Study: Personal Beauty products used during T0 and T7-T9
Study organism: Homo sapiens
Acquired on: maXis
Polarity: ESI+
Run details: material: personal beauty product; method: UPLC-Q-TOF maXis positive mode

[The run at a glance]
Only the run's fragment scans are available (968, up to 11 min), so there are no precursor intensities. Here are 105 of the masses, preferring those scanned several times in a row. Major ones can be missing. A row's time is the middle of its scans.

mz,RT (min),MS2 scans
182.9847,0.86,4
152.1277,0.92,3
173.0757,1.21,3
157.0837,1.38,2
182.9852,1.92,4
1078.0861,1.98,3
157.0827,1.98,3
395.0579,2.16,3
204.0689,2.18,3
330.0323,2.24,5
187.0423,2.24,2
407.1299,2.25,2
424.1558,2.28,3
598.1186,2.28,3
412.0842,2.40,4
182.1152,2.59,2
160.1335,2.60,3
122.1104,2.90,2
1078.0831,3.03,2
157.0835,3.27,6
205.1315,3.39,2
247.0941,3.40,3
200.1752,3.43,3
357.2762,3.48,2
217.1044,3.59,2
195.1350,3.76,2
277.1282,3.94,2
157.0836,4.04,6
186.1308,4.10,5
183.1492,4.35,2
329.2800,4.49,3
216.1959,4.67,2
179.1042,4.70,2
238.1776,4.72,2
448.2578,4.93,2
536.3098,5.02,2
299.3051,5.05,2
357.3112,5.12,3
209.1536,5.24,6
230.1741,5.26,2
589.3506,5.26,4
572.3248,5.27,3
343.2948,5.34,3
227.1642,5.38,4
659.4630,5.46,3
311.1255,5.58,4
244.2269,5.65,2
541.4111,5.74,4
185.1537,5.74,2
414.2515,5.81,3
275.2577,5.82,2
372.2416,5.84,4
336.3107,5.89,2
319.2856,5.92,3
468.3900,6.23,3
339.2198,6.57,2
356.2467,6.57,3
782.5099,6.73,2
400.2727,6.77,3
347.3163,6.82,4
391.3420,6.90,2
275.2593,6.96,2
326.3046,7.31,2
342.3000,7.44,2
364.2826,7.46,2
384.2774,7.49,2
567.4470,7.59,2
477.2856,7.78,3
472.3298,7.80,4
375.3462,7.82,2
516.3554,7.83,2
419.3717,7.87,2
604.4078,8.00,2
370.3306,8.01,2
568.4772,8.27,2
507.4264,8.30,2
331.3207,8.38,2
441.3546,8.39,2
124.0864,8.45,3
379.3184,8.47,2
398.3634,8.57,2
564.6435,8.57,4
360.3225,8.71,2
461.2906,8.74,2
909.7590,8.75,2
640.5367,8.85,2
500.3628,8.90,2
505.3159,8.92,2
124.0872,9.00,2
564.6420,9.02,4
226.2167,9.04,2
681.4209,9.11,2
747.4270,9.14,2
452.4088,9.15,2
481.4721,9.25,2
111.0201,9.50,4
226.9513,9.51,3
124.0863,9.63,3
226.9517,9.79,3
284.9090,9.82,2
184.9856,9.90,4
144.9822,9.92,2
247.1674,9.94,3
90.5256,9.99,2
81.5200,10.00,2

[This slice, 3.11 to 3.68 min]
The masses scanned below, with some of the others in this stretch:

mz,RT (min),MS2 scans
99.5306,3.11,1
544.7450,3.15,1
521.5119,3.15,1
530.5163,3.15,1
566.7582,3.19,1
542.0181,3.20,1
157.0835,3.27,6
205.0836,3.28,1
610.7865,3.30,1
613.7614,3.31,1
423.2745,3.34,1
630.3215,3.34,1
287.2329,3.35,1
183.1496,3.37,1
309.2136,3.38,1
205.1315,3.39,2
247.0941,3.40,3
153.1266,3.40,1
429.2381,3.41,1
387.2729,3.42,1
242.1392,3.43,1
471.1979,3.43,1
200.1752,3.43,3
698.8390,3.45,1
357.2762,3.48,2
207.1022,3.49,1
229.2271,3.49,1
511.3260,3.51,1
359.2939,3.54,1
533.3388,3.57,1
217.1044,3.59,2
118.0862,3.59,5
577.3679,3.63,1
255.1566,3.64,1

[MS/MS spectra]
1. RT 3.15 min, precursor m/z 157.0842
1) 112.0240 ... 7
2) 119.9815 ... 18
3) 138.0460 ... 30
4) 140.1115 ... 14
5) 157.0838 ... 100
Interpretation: Tentative composition C6H14NaO3+. This ion alone may not settle the call.

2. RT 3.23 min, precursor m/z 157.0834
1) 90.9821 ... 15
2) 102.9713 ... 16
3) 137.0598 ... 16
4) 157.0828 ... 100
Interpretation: Ion formula C6H14NaO3+; adduct and structure open. This ion alone may not settle the call.

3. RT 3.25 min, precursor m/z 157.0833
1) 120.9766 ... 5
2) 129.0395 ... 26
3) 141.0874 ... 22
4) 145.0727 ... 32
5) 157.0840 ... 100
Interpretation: Tentative composition C6H14NaO3+. This ion alone may not settle the call.

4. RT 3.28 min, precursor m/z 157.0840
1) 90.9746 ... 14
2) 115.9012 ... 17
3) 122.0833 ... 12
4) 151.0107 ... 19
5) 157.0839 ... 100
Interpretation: Tentative composition C6H14NaO3+. This ion alone may not settle the call.

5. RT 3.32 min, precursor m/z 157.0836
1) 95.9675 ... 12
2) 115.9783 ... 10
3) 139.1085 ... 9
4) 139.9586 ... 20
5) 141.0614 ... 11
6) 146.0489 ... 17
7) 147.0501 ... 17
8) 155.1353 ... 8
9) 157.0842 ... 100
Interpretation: Tentative composition C6H14NaO3+. This ion alone may not settle the call.

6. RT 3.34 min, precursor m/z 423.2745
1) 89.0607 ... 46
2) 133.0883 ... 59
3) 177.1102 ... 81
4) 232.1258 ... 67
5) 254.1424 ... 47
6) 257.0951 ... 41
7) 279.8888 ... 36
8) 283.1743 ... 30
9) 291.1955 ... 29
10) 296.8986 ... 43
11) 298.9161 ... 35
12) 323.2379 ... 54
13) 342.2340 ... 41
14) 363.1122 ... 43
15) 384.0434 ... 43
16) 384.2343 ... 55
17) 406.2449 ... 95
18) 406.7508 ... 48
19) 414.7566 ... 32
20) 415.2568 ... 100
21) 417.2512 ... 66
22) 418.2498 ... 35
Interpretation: Mass differences fit NH3 to 406.2449. Low-mass fragments fit 89.0607 C4H9O2+.

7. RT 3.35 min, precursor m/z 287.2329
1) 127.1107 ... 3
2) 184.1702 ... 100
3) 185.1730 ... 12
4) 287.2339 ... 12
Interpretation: [M+H]+ of C15H30N2O3, probably carboxymethyl-dimethyl-[3-(octanoylamino)propyl]azanium, CCCCCCCC(=O)NCCC[N+](C)(C)CC(=O)[O-]. Confidence 0.82.
Peak formulas, by exact mass:
184.1702 = C11H22NO+ (*CCCNC(=O)CCCCCCC)
287.2339 = precursor
Ranked candidates for C15H30N2O3 [M+H]+:
carboxymethyl-dimethyl-[3-(octanoylamino)propyl]azanium, CCCCCCCC(=O)NCCC[N+](C)(C)CC(=O)[O-] (0.82)
other (0.18)

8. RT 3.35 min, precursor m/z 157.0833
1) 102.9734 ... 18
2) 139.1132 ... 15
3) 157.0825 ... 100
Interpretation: Tentative composition C6H14NaO3+. This ion alone may not settle the call.

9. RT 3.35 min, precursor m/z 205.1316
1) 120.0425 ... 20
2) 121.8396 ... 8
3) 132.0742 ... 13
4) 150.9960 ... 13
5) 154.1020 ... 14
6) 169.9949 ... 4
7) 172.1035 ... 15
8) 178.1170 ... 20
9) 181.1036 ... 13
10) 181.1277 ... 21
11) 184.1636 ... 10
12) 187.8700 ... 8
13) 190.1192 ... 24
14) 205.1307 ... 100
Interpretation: Tentative composition C10H18N2NaO+. A better scan would help confirm this.

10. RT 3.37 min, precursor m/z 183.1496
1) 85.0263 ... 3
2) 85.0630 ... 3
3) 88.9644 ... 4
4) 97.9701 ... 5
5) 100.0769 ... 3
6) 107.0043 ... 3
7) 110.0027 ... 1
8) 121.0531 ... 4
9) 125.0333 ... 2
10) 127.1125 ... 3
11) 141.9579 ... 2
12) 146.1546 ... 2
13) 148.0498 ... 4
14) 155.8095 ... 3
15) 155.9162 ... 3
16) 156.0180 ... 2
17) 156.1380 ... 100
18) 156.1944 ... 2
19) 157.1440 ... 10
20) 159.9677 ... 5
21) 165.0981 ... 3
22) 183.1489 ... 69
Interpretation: Likely formula C10H18N2O ([M+H]+, ion C10H19N2O+). A better scan would help confirm this. Confidence 0.91.
Peak formulas, by exact mass:
156.1380 = C9H18NO+ (HCN lost)
183.1489 = precursor

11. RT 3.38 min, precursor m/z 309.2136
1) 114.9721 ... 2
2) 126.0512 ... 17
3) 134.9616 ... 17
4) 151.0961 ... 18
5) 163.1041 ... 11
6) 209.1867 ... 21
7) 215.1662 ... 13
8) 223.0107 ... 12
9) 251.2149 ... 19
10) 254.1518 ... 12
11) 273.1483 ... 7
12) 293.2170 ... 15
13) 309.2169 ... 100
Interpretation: Appears at about the same time as scan 7, and the two masses fit one molecule, C15H30N2O3, as [M+H]+ there and [M+Na]+ here. So this ion is probably C15H30N2NaO3+.

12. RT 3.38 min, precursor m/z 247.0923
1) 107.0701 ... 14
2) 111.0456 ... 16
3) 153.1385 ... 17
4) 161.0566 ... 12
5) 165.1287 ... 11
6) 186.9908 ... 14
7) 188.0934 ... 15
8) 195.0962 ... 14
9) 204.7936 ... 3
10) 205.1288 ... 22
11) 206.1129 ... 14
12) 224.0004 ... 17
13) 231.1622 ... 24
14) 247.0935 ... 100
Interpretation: Low-mass fragments fit 107.0701 C4H11O3+.

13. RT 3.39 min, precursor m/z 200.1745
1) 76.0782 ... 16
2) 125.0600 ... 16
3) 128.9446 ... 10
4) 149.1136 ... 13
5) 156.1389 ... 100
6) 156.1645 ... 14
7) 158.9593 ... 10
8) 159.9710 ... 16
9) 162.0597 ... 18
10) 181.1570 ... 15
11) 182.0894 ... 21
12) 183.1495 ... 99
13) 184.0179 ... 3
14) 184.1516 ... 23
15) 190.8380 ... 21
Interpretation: Elutes with scan 10, and together they fit one molecule, C10H18N2O, as [M+H]+ there and [M+NH4]+ here. The ion is then C10H22N3O+.
Peak formulas, by exact mass:
156.1389 = C9H18NO+ (CH4N2 lost)
183.1495 = C10H19N2O+ (NH3 lost)

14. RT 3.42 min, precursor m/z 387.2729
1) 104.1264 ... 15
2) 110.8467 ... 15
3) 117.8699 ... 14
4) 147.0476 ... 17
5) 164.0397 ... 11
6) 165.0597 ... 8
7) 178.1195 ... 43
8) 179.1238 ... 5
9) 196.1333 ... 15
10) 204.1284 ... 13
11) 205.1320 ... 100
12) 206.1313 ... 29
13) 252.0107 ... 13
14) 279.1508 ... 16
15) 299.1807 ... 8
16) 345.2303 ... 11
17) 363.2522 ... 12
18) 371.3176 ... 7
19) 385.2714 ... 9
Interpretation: Appears at about the same time as scan 10, and together they fit one molecule, C10H18N2O, as [M+H]+ there and [2M+Na]+ here. So this ion is probably C20H36N4NaO2+.
Peak formulas, by exact mass:
178.1195 = C9H17NNaO+
196.1333 = C11H18NO2+

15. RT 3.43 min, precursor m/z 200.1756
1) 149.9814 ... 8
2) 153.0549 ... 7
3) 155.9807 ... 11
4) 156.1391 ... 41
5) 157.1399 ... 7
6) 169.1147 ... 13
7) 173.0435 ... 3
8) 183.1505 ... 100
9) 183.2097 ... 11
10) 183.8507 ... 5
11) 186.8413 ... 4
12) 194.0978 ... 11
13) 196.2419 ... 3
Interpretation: Elutes with scan 10, and the two masses fit one molecule, C10H18N2O, as [M+H]+ there and [M+NH4]+ here. That would make the ion C10H22N3O+.
Peak formulas, by exact mass:
156.1391 = C9H18NO+ (CH4N2 lost)
183.1505 = C10H19N2O+ (NH3 lost)

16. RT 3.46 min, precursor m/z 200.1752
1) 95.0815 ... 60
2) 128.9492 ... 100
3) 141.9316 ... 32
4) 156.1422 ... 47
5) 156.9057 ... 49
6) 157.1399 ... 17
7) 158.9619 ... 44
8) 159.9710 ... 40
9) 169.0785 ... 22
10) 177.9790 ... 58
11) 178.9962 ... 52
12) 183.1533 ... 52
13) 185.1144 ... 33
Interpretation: Elutes with scan 10, and the two masses fit one molecule, C10H18N2O, as [M+H]+ there and [M+NH4]+ here. That would make the ion C10H22N3O+.

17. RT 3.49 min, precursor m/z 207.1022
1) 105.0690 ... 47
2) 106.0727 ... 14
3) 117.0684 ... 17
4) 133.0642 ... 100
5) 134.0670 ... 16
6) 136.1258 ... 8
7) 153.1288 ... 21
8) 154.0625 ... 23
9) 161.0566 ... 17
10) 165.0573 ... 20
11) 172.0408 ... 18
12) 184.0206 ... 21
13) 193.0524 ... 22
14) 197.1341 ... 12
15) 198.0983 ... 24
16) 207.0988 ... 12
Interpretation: Likely formula C12H14O3 ([M+H]+, ion C12H15O3+). Confidence 0.81.
Peak formulas, by exact mass:
105.0690 = C8H9+
117.0684 = C9H9+ (C3H6O3 lost)
133.0642 = C9H9O+ (C3H6O2 lost)
Ranked candidates for C12H14O3 [M+H]+:
Ethyl methylphenylglycidate, CCOC(=O)C1OC1(C)c1ccccc1 (0.39)
other (0.61)

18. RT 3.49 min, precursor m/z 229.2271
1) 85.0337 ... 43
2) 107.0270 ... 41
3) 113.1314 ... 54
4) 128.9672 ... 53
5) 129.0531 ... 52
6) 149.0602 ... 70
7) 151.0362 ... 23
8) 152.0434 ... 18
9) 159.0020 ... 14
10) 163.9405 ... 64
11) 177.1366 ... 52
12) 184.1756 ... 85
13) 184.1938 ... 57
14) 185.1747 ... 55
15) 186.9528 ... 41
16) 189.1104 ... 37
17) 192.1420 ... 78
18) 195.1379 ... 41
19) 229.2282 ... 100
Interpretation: Ion formula C13H29N2O+; adduct and structure open. A better scan would help confirm this. Some main peaks are unassigned, so the spectrum may be mixed.

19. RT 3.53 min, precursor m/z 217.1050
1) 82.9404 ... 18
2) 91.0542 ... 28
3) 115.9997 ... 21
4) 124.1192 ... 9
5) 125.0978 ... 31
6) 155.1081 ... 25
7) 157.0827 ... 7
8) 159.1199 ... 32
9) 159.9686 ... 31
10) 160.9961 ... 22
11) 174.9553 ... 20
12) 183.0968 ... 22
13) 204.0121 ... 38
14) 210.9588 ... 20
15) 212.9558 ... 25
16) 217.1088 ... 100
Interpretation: Mass differences fit C2H4O2 to 157.0827. Low-mass fragments fit 91.0542 C7H7+.

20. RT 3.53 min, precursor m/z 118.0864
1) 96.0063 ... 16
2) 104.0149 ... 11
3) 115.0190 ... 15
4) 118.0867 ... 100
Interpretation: Tentative composition C5H12NO2+.

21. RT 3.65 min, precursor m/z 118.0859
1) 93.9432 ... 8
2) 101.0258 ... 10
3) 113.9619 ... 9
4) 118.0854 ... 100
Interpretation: Tentative composition C5H12NO2+. A better scan would help confirm this.

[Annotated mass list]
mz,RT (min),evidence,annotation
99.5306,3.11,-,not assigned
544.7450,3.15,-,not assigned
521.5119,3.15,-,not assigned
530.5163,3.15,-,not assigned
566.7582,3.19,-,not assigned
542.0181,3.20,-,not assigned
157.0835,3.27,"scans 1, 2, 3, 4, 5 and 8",tentatively C6H14NaO3+
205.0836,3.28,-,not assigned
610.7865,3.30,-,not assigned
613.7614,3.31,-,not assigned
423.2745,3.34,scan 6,not assigned
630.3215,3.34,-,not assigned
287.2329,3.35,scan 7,"likely carboxymethyl-dimethyl-[3-(octanoylamino)propyl]azanium, C15H30N2O3 [M+H]+, usually a lab contaminant"
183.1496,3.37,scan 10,probably C10H18N2O [M+H]+
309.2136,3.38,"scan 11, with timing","probably [M+Na]+ of the molecule that gives 287.2329 (C15H30N2O3), usually a lab contaminant"
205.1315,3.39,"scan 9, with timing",probably [M+Na]+ of the molecule that gives 183.1496 (C10H18N2O)
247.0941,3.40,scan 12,not assigned
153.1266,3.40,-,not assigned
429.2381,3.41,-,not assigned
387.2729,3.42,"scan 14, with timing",probably [2M+Na]+ of the molecule that gives 183.1496 (C10H18N2O)
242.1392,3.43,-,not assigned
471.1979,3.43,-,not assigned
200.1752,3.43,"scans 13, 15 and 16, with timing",probably [M+NH4]+ of the molecule that gives 183.1496 (C10H18N2O)
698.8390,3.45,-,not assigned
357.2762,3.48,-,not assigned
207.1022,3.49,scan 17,probably C12H14O3 [M+H]+
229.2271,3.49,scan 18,probably C13H29N2O+ (the spectrum may be mixed)
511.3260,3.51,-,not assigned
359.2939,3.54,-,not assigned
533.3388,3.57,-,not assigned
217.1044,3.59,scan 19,not assigned
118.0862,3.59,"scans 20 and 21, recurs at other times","tentatively C5H12NO2+ (perhaps background, or a peak's tail)"
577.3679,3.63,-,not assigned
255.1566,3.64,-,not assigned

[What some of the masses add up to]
- At 3.35 min, 2 masses probably come from one molecule, likely carboxymethyl-dimethyl-[3-(octanoylamino)propyl]azanium (C15H30N2O3), usually a lab contaminant: 287.2329 [M+H]+ and 309.2136 [M+Na]+.
- At 3.37 min, 4 masses probably come from one molecule, C10H18N2O: 183.1496 [M+H]+, 205.1315 [M+Na]+, 200.1752 [M+NH4]+ and 387.2729 [2M+Na]+.